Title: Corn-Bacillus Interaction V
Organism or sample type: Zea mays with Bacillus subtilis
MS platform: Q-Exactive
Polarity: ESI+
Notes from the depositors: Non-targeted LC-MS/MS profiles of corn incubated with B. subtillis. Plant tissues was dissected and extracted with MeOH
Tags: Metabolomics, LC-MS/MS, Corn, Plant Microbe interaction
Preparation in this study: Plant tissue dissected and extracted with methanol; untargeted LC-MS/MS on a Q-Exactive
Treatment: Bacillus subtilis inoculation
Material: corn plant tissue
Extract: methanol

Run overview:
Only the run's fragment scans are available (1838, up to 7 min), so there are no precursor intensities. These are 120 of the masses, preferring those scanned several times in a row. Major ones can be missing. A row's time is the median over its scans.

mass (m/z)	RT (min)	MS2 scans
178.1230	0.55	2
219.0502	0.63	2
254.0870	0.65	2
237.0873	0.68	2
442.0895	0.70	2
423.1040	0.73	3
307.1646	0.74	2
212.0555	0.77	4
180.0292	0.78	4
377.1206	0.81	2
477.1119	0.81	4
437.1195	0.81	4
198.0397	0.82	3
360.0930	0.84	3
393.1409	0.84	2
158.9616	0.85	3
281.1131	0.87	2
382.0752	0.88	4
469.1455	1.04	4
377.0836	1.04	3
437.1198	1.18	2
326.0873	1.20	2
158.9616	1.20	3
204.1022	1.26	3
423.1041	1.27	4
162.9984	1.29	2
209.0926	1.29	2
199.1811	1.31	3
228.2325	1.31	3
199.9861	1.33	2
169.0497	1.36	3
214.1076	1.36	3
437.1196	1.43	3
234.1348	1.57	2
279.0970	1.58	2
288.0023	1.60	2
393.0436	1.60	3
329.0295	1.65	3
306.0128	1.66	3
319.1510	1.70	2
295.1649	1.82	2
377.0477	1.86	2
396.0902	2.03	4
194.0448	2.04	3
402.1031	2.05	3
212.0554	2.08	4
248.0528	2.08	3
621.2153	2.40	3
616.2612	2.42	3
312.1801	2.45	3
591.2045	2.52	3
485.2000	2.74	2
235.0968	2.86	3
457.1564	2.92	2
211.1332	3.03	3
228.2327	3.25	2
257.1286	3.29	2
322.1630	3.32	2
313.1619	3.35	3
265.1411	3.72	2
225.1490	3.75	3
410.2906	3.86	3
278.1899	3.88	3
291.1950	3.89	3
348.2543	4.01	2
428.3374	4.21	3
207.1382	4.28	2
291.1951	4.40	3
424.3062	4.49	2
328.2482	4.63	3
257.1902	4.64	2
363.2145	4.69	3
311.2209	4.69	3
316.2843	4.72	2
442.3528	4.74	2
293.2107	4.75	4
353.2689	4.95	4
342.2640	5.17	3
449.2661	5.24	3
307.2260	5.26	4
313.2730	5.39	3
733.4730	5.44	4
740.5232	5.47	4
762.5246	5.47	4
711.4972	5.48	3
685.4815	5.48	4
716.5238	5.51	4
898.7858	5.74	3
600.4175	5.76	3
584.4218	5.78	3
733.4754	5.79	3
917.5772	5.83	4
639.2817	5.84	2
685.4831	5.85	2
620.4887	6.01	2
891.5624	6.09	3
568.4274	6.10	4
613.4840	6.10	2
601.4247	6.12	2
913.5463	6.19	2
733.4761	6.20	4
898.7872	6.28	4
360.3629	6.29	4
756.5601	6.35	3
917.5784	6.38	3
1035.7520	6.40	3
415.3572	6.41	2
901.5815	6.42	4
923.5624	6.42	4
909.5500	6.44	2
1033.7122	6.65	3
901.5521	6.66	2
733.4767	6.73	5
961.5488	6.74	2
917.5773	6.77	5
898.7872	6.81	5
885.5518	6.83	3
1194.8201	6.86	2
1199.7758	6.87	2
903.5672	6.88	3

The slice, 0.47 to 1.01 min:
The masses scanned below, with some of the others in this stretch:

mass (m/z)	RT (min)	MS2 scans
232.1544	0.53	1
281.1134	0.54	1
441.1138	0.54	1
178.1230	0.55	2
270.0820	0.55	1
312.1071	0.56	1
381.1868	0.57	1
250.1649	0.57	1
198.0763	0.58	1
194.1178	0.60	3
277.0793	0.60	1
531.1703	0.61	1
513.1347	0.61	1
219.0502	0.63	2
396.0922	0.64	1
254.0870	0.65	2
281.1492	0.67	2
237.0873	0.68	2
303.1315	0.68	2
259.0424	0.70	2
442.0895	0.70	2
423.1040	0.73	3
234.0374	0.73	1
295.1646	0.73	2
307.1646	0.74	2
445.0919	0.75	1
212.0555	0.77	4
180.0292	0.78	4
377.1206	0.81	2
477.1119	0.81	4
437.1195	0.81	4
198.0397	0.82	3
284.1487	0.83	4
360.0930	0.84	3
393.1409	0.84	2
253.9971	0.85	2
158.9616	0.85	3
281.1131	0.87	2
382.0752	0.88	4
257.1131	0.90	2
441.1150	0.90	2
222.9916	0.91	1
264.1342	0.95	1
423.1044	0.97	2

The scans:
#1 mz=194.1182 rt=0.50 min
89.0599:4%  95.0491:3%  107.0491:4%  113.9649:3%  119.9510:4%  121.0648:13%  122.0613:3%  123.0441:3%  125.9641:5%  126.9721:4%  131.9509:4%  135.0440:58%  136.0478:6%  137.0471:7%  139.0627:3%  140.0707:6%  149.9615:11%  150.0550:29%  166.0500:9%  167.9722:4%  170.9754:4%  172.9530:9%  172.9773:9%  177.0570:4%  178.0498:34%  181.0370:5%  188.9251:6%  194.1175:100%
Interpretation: Ion formula C11H16NO2+; adduct and structure open.
Peak assignments: m/z 194.1175 C11H16NO2+ (precursor); m/z 150.0550 C8H8NO2+ (C3H8 lost); m/z 140.0707 C7H10NO2+ (C4H6 lost); m/z 135.0440 C8H7O2+ (C3H9N lost); m/z 123.0441 C7H7O2+ (C4H9N lost); m/z 121.0648 C8H9O+ (C3H7NO lost); m/z 107.0491 C7H7O+ (C4H9NO lost); m/z 95.0491 C6H7O+ (C5H9NO lost)

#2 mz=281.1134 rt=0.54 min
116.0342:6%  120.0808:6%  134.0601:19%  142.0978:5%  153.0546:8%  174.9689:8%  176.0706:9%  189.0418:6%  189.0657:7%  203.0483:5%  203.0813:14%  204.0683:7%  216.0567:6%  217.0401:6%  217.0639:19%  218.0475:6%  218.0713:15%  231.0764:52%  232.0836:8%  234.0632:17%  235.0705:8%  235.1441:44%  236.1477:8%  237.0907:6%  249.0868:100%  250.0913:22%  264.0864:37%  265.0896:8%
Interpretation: Ion formula C13H17N2O5+; adduct and structure open.
Peak assignments: m/z 264.0864 C13H14NO5+ (NH3 lost); m/z 249.0868 C12H13N2O4+ (CH4O lost); m/z 235.0705 C11H11N2O4+ (C2H6O lost); m/z 234.0632 C11H10N2O4+•; m/z 231.0764 C12H11N2O3+; m/z 203.0813 C11H11N2O2+ (C2H6O3 lost); m/z 189.0657 C10H9N2O2+ (C3H8O3 lost); m/z 176.0706 C10H10NO2+; m/z 153.0546 C8H9O3+; m/z 134.0601 C8H8NO+; m/z 120.0808 C8H10N+; m/z 116.0342 C4H6NO3+

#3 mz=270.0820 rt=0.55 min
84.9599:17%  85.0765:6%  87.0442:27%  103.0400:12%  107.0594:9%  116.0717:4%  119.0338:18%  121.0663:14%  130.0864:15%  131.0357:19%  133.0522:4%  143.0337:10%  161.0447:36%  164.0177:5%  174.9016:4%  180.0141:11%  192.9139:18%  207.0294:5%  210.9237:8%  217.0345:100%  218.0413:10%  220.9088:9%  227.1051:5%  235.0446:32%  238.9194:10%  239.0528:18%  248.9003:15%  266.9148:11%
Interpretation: Precursor loses H2O + NH3 to 235.0446. Low-mass fragments fit 85.0765 C4H9N2+.

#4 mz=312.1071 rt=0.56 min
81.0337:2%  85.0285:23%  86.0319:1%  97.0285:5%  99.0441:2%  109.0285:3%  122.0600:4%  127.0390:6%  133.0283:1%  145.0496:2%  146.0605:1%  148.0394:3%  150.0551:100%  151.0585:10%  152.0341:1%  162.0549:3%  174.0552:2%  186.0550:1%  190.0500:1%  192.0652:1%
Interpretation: Ion formula probably C14H18NO7+. This ion alone may not settle the call.
Peak assignments: m/z 150.0551 C8H8NO2+; m/z 127.0390 C6H7O3+; m/z 122.0600 C7H8NO+; m/z 97.0285 C5H5O2+; m/z 85.0285 C4H5O2+

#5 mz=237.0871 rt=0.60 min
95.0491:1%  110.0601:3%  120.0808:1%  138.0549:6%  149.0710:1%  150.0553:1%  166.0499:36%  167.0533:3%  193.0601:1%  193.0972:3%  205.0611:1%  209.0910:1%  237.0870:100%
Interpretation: Likely formula C11H12N2O4 ([M+H]+, ion C11H13N2O4+).
Peak assignments: m/z 237.0870 C11H13N2O4+ (precursor); m/z 193.0972 C10H13N2O2+ (CO2 lost); m/z 166.0499 C8H8NO3+ (C3H5NO lost); m/z 138.0549 C7H8NO2+ (C4H5NO2 lost); m/z 110.0601 C6H8NO+

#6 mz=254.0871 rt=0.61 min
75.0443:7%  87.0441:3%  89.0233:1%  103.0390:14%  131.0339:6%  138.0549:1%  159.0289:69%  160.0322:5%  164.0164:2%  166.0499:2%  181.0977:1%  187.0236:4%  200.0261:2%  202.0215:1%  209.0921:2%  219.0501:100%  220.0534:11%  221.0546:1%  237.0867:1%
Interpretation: Likely formula C8H12O8 ([M+NH4]+, ion C8H16NO8+).
Peak assignments: m/z 219.0501 C8H11O7+ (H2O + NH3 lost); m/z 187.0236 C7H7O6+; m/z 159.0289 C6H7O5+; m/z 131.0339 C5H7O4+; m/z 103.0390 C4H7O3+; m/z 75.0443 C3H7O2+
Structure candidates for C8H12O8 [M+NH4]+, most likely first: COC(=O)C(O)C(O)(C(=O)OC)C(=O)OC (in silico) (0.13); COC(=O)C(O)C(O)(CC(=O)O)C(=O)OC (0.09); none of these (0.78)

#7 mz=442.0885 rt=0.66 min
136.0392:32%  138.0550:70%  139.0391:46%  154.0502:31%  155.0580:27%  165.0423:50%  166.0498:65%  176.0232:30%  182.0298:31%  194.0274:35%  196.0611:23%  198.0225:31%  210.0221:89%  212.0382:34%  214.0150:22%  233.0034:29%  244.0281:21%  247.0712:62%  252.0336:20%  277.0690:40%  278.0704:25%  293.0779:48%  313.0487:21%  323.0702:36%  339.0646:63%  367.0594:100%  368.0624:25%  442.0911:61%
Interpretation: Low-mass fragments fit 154.0502 C7H8NO3+, 139.0391 C7H7O3+, 138.0550 C7H8NO2+.

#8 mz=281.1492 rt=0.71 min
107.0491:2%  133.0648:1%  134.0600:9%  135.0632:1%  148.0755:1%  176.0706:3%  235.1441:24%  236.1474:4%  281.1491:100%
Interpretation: Ion formula probably C14H21N2O4+.
Peak assignments: m/z 281.1491 C14H21N2O4+ (precursor); m/z 235.1441 C13H19N2O2+ (CH2O2 lost); m/z 176.0706 C10H10NO2+; m/z 148.0755 C9H10NO+; m/z 134.0600 C8H8NO+; m/z 133.0648 C9H9O+; m/z 107.0491 C7H7O+
Structure candidates for C14H20N2O4 [M+H]+, most likely first: CCC(C)C(N=Cc1c(CO)cnc(C)c1O)C(=O)O (0.17); Val-Tyr, CC(C)C(N)C(=O)NC(Cc1ccc(O)cc1)C(=O)O (0.03); none of these (0.80)

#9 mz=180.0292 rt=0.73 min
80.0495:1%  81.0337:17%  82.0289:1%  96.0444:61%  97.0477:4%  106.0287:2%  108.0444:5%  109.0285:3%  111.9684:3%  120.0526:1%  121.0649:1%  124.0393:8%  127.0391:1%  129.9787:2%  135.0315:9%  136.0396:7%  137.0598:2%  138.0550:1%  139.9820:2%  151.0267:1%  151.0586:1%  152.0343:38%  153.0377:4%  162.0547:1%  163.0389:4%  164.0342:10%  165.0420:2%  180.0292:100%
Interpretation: Ion formula C8H6NO4+; adduct and structure open.
Peak assignments: m/z 180.0292 C8H6NO4+ (precursor); m/z 152.0343 C7H6NO3+ (CO lost); m/z 136.0396 C7H6NO2+ (CO2 lost); m/z 135.0315 C7H5NO2+•; m/z 124.0393 C6H6NO2+ (C2O2 lost); m/z 109.0285 C6H5O2+ (C2HNO2 lost); m/z 108.0444 C6H6NO+ (C2O3 lost); m/z 96.0444 C5H6NO+ (C3O3 lost); m/z 81.0337 C5H5O+ (C3HNO3 lost)
Structure candidates, most likely first: 7-hydroxy-4H-1,4-benzoxazine-2,3-dione, O=c1[nH]c2ccc(O)cc2oc1=O as [M+H]+ (0.09); TRIBOA, O=C1C(O)Oc2cc(O)ccc2N1O as [M+H-H2O]+ (0.06); none of these (0.85)

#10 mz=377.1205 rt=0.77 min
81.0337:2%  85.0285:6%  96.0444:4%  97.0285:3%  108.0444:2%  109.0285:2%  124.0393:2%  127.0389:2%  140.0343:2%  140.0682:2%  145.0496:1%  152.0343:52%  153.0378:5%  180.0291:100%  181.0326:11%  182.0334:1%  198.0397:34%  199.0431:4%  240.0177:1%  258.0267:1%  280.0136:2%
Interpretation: Level 3: related to the [M+NH4]+ ion of HMBOA + O-Hex, COc1ccc2c(c1)OC(OC1OC(CO)C(O)C(O)C1O)C(=O)N2, with +O -CH2 (+1.9793 Da). 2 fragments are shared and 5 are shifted. Likely C14H17NO10, observed as [M+NH4]+. The formula is firmer than the structure.
Peak assignments: m/z 198.0397 C8H8NO5+; m/z 180.0291 C8H6NO4+; m/z 152.0343 C7H6NO3+; m/z 145.0496 C6H9O4+; m/z 124.0393 C6H6NO2+; m/z 97.0285 C5H5O2+; m/z 85.0285 C4H5O2+; m/z 81.0337 C5H5O+

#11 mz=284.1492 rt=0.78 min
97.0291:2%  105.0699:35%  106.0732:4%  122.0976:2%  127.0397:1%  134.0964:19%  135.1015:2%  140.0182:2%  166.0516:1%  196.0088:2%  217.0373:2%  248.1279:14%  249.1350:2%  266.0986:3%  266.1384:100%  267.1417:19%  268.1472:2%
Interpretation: Likely formula C14H21NO5 ([M+H]+, ion C14H22NO5+).
Peak assignments: m/z 266.1384 C14H20NO4+ (H2O lost); m/z 248.1279 C14H18NO3+ (2 H2O lost); m/z 134.0964 C9H12N+; m/z 105.0699 C8H9+
Structure candidates for C14H21NO5 [M+H]+, most likely first: 3,4,5,6-tetrahydroxy-2-(2-phenylethylamino)hexanal, O=CC(NCCc1ccccc1)C(O)C(O)C(O)CO (0.14); OCC1OC(O)(CNCCc2ccccc2)C(O)C1O (in silico) (0.05); OC1COC(O)(CNCCc2ccccc2)C(O)C1O (in silico) (0.05); OCC1(O)OC(CNCCc2ccccc2)C(O)C1O (0.03); none of these (0.73)

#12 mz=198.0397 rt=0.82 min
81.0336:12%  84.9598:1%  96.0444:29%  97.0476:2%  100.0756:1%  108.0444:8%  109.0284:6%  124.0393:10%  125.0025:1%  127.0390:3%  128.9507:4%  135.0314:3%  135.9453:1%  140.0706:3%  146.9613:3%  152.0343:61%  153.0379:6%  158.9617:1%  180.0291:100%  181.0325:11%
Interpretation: Ion formula C8H8NO5+; adduct and structure open.
Peak assignments: m/z 180.0291 C8H6NO4+ (H2O lost); m/z 152.0343 C7H6NO3+ (CH2O2 lost); m/z 124.0393 C6H6NO2+ (C2H2O3 lost); m/z 109.0284 C6H5O2+ (C2H3NO3 lost); m/z 108.0444 C6H6NO+ (C2H2O4 lost); m/z 96.0444 C5H6NO+; m/z 81.0336 C5H5O+

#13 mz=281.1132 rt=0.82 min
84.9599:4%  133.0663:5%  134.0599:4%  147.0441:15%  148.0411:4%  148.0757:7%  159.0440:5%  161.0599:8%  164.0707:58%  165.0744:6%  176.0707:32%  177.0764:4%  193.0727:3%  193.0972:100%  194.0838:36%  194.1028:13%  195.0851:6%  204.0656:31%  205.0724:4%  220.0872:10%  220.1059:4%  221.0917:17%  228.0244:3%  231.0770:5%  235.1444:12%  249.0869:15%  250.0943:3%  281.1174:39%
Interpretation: Ion formula probably C13H17N2O5+.
Peak assignments: m/z 249.0869 C12H13N2O4+ (CH4O lost); m/z 231.0770 C12H11N2O3+; m/z 221.0917 C11H13N2O3+ (C2H4O2 lost); m/z 204.0656 C11H10NO3+ (C2H7NO2 lost); m/z 193.0972 C10H13N2O2+ (C3H4O3 lost); m/z 176.0707 C10H10NO2+; m/z 164.0707 C9H10NO2+; m/z 161.0599 C10H9O2+; m/z 159.0440 C10H7O2+; m/z 148.0757 C9H10NO+; m/z 147.0441 C9H7O2+; m/z 134.0599 C8H8NO+

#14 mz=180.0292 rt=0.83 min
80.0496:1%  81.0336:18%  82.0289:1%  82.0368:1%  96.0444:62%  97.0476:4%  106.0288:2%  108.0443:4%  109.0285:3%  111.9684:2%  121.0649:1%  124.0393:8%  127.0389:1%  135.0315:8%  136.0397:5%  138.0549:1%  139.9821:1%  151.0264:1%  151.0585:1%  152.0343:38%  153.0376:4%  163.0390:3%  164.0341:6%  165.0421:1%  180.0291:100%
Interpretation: Ion formula C8H6NO4+; adduct and structure open.
Peak assignments: m/z 180.0291 C8H6NO4+ (precursor); m/z 152.0343 C7H6NO3+ (CO lost); m/z 136.0397 C7H6NO2+ (CO2 lost); m/z 135.0315 C7H5NO2+•; m/z 124.0393 C6H6NO2+ (C2O2 lost); m/z 109.0285 C6H5O2+ (C2HNO2 lost); m/z 108.0443 C6H6NO+ (C2O3 lost); m/z 96.0444 C5H6NO+ (C3O3 lost); m/z 81.0336 C5H5O+ (C3HNO3 lost)
Structure candidates for C8H5NO4 [M+H]+, most likely first: 7-hydroxy-4H-1,4-benzoxazine-2,3-dione, O=c1[nH]c2ccc(O)cc2oc1=O (0.28); none of these (0.72)

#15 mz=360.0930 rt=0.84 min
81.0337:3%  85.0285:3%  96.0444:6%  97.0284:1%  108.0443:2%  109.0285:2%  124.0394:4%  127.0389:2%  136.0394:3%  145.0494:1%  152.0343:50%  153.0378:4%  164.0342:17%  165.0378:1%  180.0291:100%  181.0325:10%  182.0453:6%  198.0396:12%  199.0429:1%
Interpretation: Comes out with scan 10, and the two masses fit one molecule, C14H17NO10, as [M+NH4]+ there and [M+H]+ here. [M+H]+ of C14H17NO10; a weak lead is TRIBOA-glucoside, O=C1C(OC2OC(CO)C(O)C(O)C2O)Oc2cc(O)ccc2N1O or something close to it.
Peak assignments: m/z 198.0396 C8H8NO5+; m/z 182.0453 C8H8NO4+; m/z 180.0291 C8H6NO4+; m/z 164.0342 C8H6NO3+; m/z 152.0343 C7H6NO3+; m/z 96.0444 C5H6NO+

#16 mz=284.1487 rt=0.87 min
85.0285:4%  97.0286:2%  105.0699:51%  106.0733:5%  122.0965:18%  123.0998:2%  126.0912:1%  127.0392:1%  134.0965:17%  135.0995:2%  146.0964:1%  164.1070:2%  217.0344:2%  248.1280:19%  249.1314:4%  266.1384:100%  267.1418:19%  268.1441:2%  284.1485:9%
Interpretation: Level 3: related to the [M+H]+ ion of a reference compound, OCC(O)C(O)C(O)C(CO)NCCc1ccccc1, with -H2 (-2.0157 Da). 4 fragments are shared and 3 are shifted. That gives C14H21NO5 ([M+H]+). Probably two fewer hydrogens (one more ring or double bond); the site is not known. Treat the relationship as a lead only.
Peak assignments: m/z 284.1485 C14H22NO5+ (precursor); m/z 266.1384 C14H20NO4+ (H2O lost); m/z 248.1280 C14H18NO3+ (2 H2O lost); m/z 164.1070 C10H14NO+; m/z 146.0964 C10H12N+; m/z 134.0965 C9H12N+; m/z 122.0965 C8H12N+; m/z 105.0699 C8H9+

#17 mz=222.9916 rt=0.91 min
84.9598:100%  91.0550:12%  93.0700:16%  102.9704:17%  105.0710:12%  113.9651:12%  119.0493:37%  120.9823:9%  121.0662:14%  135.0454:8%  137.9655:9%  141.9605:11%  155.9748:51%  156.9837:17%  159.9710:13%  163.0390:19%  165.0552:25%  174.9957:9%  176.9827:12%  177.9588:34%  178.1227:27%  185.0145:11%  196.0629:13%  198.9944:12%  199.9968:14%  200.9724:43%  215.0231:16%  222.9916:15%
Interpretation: Unknown.

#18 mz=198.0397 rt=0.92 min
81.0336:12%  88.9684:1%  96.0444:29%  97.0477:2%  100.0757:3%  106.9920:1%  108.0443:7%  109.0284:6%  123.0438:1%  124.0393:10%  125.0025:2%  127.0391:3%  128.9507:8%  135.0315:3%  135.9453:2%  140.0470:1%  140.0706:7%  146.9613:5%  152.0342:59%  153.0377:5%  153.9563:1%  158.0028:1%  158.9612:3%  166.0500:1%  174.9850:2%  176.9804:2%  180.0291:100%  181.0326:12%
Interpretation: Ion formula C8H8NO5+; adduct and structure open.
Peak assignments: m/z 180.0291 C8H6NO4+ (H2O lost); m/z 152.0342 C7H6NO3+ (CH2O2 lost); m/z 124.0393 C6H6NO2+ (C2H2O3 lost); m/z 109.0284 C6H5O2+ (C2H3NO3 lost); m/z 108.0443 C6H6NO+ (C2H2O4 lost); m/z 96.0444 C5H6NO+; m/z 81.0336 C5H5O+

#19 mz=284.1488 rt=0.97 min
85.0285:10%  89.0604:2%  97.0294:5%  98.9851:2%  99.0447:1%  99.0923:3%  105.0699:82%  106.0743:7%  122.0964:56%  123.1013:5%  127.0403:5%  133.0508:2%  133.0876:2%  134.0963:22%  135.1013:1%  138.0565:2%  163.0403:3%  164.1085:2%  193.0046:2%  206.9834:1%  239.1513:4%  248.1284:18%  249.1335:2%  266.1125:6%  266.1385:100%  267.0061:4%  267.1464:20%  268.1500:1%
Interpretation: Likely formula C14H21NO5 ([M+H]+, ion C14H22NO5+).
Peak assignments: m/z 267.1464 C14H21NO4+•; m/z 266.1385 C14H20NO4+ (H2O lost); m/z 248.1284 C14H18NO3+ (2 H2O lost); m/z 134.0963 C9H12N+; m/z 122.0964 C8H12N+; m/z 105.0699 C8H9+; m/z 97.0294 C5H5O2+; m/z 85.0285 C4H5O2+
Structure candidates for C14H21NO5 [M+H]+, most likely first: OCC1OC(NCCc2ccccc2)C(O)C(O)C1O (in silico) (0.16); none of these (0.84)

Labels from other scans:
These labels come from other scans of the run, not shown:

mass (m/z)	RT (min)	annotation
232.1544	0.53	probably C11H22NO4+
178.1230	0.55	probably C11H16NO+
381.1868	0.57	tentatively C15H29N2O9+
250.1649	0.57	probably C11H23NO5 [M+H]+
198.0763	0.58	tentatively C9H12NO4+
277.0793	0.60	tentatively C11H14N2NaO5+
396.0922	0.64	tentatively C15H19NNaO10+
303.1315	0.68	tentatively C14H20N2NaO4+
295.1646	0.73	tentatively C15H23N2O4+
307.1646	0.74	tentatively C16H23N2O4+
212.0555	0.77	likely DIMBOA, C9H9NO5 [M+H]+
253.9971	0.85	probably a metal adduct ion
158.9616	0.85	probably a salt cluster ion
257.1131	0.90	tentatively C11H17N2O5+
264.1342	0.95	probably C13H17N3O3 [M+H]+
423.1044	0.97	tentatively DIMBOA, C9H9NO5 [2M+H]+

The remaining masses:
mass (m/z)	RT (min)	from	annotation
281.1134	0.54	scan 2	C13H17N2O5+
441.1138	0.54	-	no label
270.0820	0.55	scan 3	no label
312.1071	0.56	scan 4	tentatively C14H18NO7+
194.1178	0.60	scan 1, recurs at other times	C11H16NO2+ (perhaps background, or a peak's tail)
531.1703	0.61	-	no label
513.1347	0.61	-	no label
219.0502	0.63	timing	probably [M+H-H2O]+ of the molecule that gives 254.0870 (C8H12O8)
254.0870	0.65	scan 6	probably C8H12O8 [M+NH4]+
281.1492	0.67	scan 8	tentatively C14H21N2O4+
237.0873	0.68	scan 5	probably C11H12N2O4 [M+H]+
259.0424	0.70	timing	probably [M+Na]+ of the molecule that gives 254.0870 (C8H12O8)
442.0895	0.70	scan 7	no label
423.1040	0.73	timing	probably [2M+H]+ of the molecule that gives 212.0555 (likely DIMBOA)
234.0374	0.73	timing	probably [M+Na]+ of the molecule that gives 212.0555 (likely DIMBOA)
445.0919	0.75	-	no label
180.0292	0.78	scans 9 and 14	C8H6NO4+
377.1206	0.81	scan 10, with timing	probably [M+NH4]+ of the molecule that gives 360.0930 (tentatively TRIBOA-glucoside or an isomer)
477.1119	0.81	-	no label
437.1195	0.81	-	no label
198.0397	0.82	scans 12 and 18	C8H8NO5+
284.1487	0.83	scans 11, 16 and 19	probably C14H21NO5 [M+H]+
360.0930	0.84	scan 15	tentatively TRIBOA-glucoside or an isomer, C14H17NO10 [M+H]+
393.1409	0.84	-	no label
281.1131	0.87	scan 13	tentatively C13H17N2O5+
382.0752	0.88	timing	probably [M+Na]+ of the molecule that gives 360.0930 (tentatively TRIBOA-glucoside or an isomer)
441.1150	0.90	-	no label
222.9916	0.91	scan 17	no label

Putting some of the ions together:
- At 0.65 min, 3 masses probably come from one molecule, C8H12O8: 254.0870 [M+NH4]+, 259.0424 [M+Na]+ and 219.0502 [M+H-H2O]+.
- At 0.77 min, 3 masses probably come from one molecule, likely DIMBOA (C9H9NO5): 212.0555 [M+H]+, 234.0374 [M+Na]+ and 423.1040 [2M+H]+.
- At 0.84 min, 3 masses probably come from one molecule, tentatively TRIBOA-glucoside or an isomer (C14H17NO10): 360.0930 [M+H]+, 382.0752 [M+Na]+ and 377.1206 [M+NH4]+.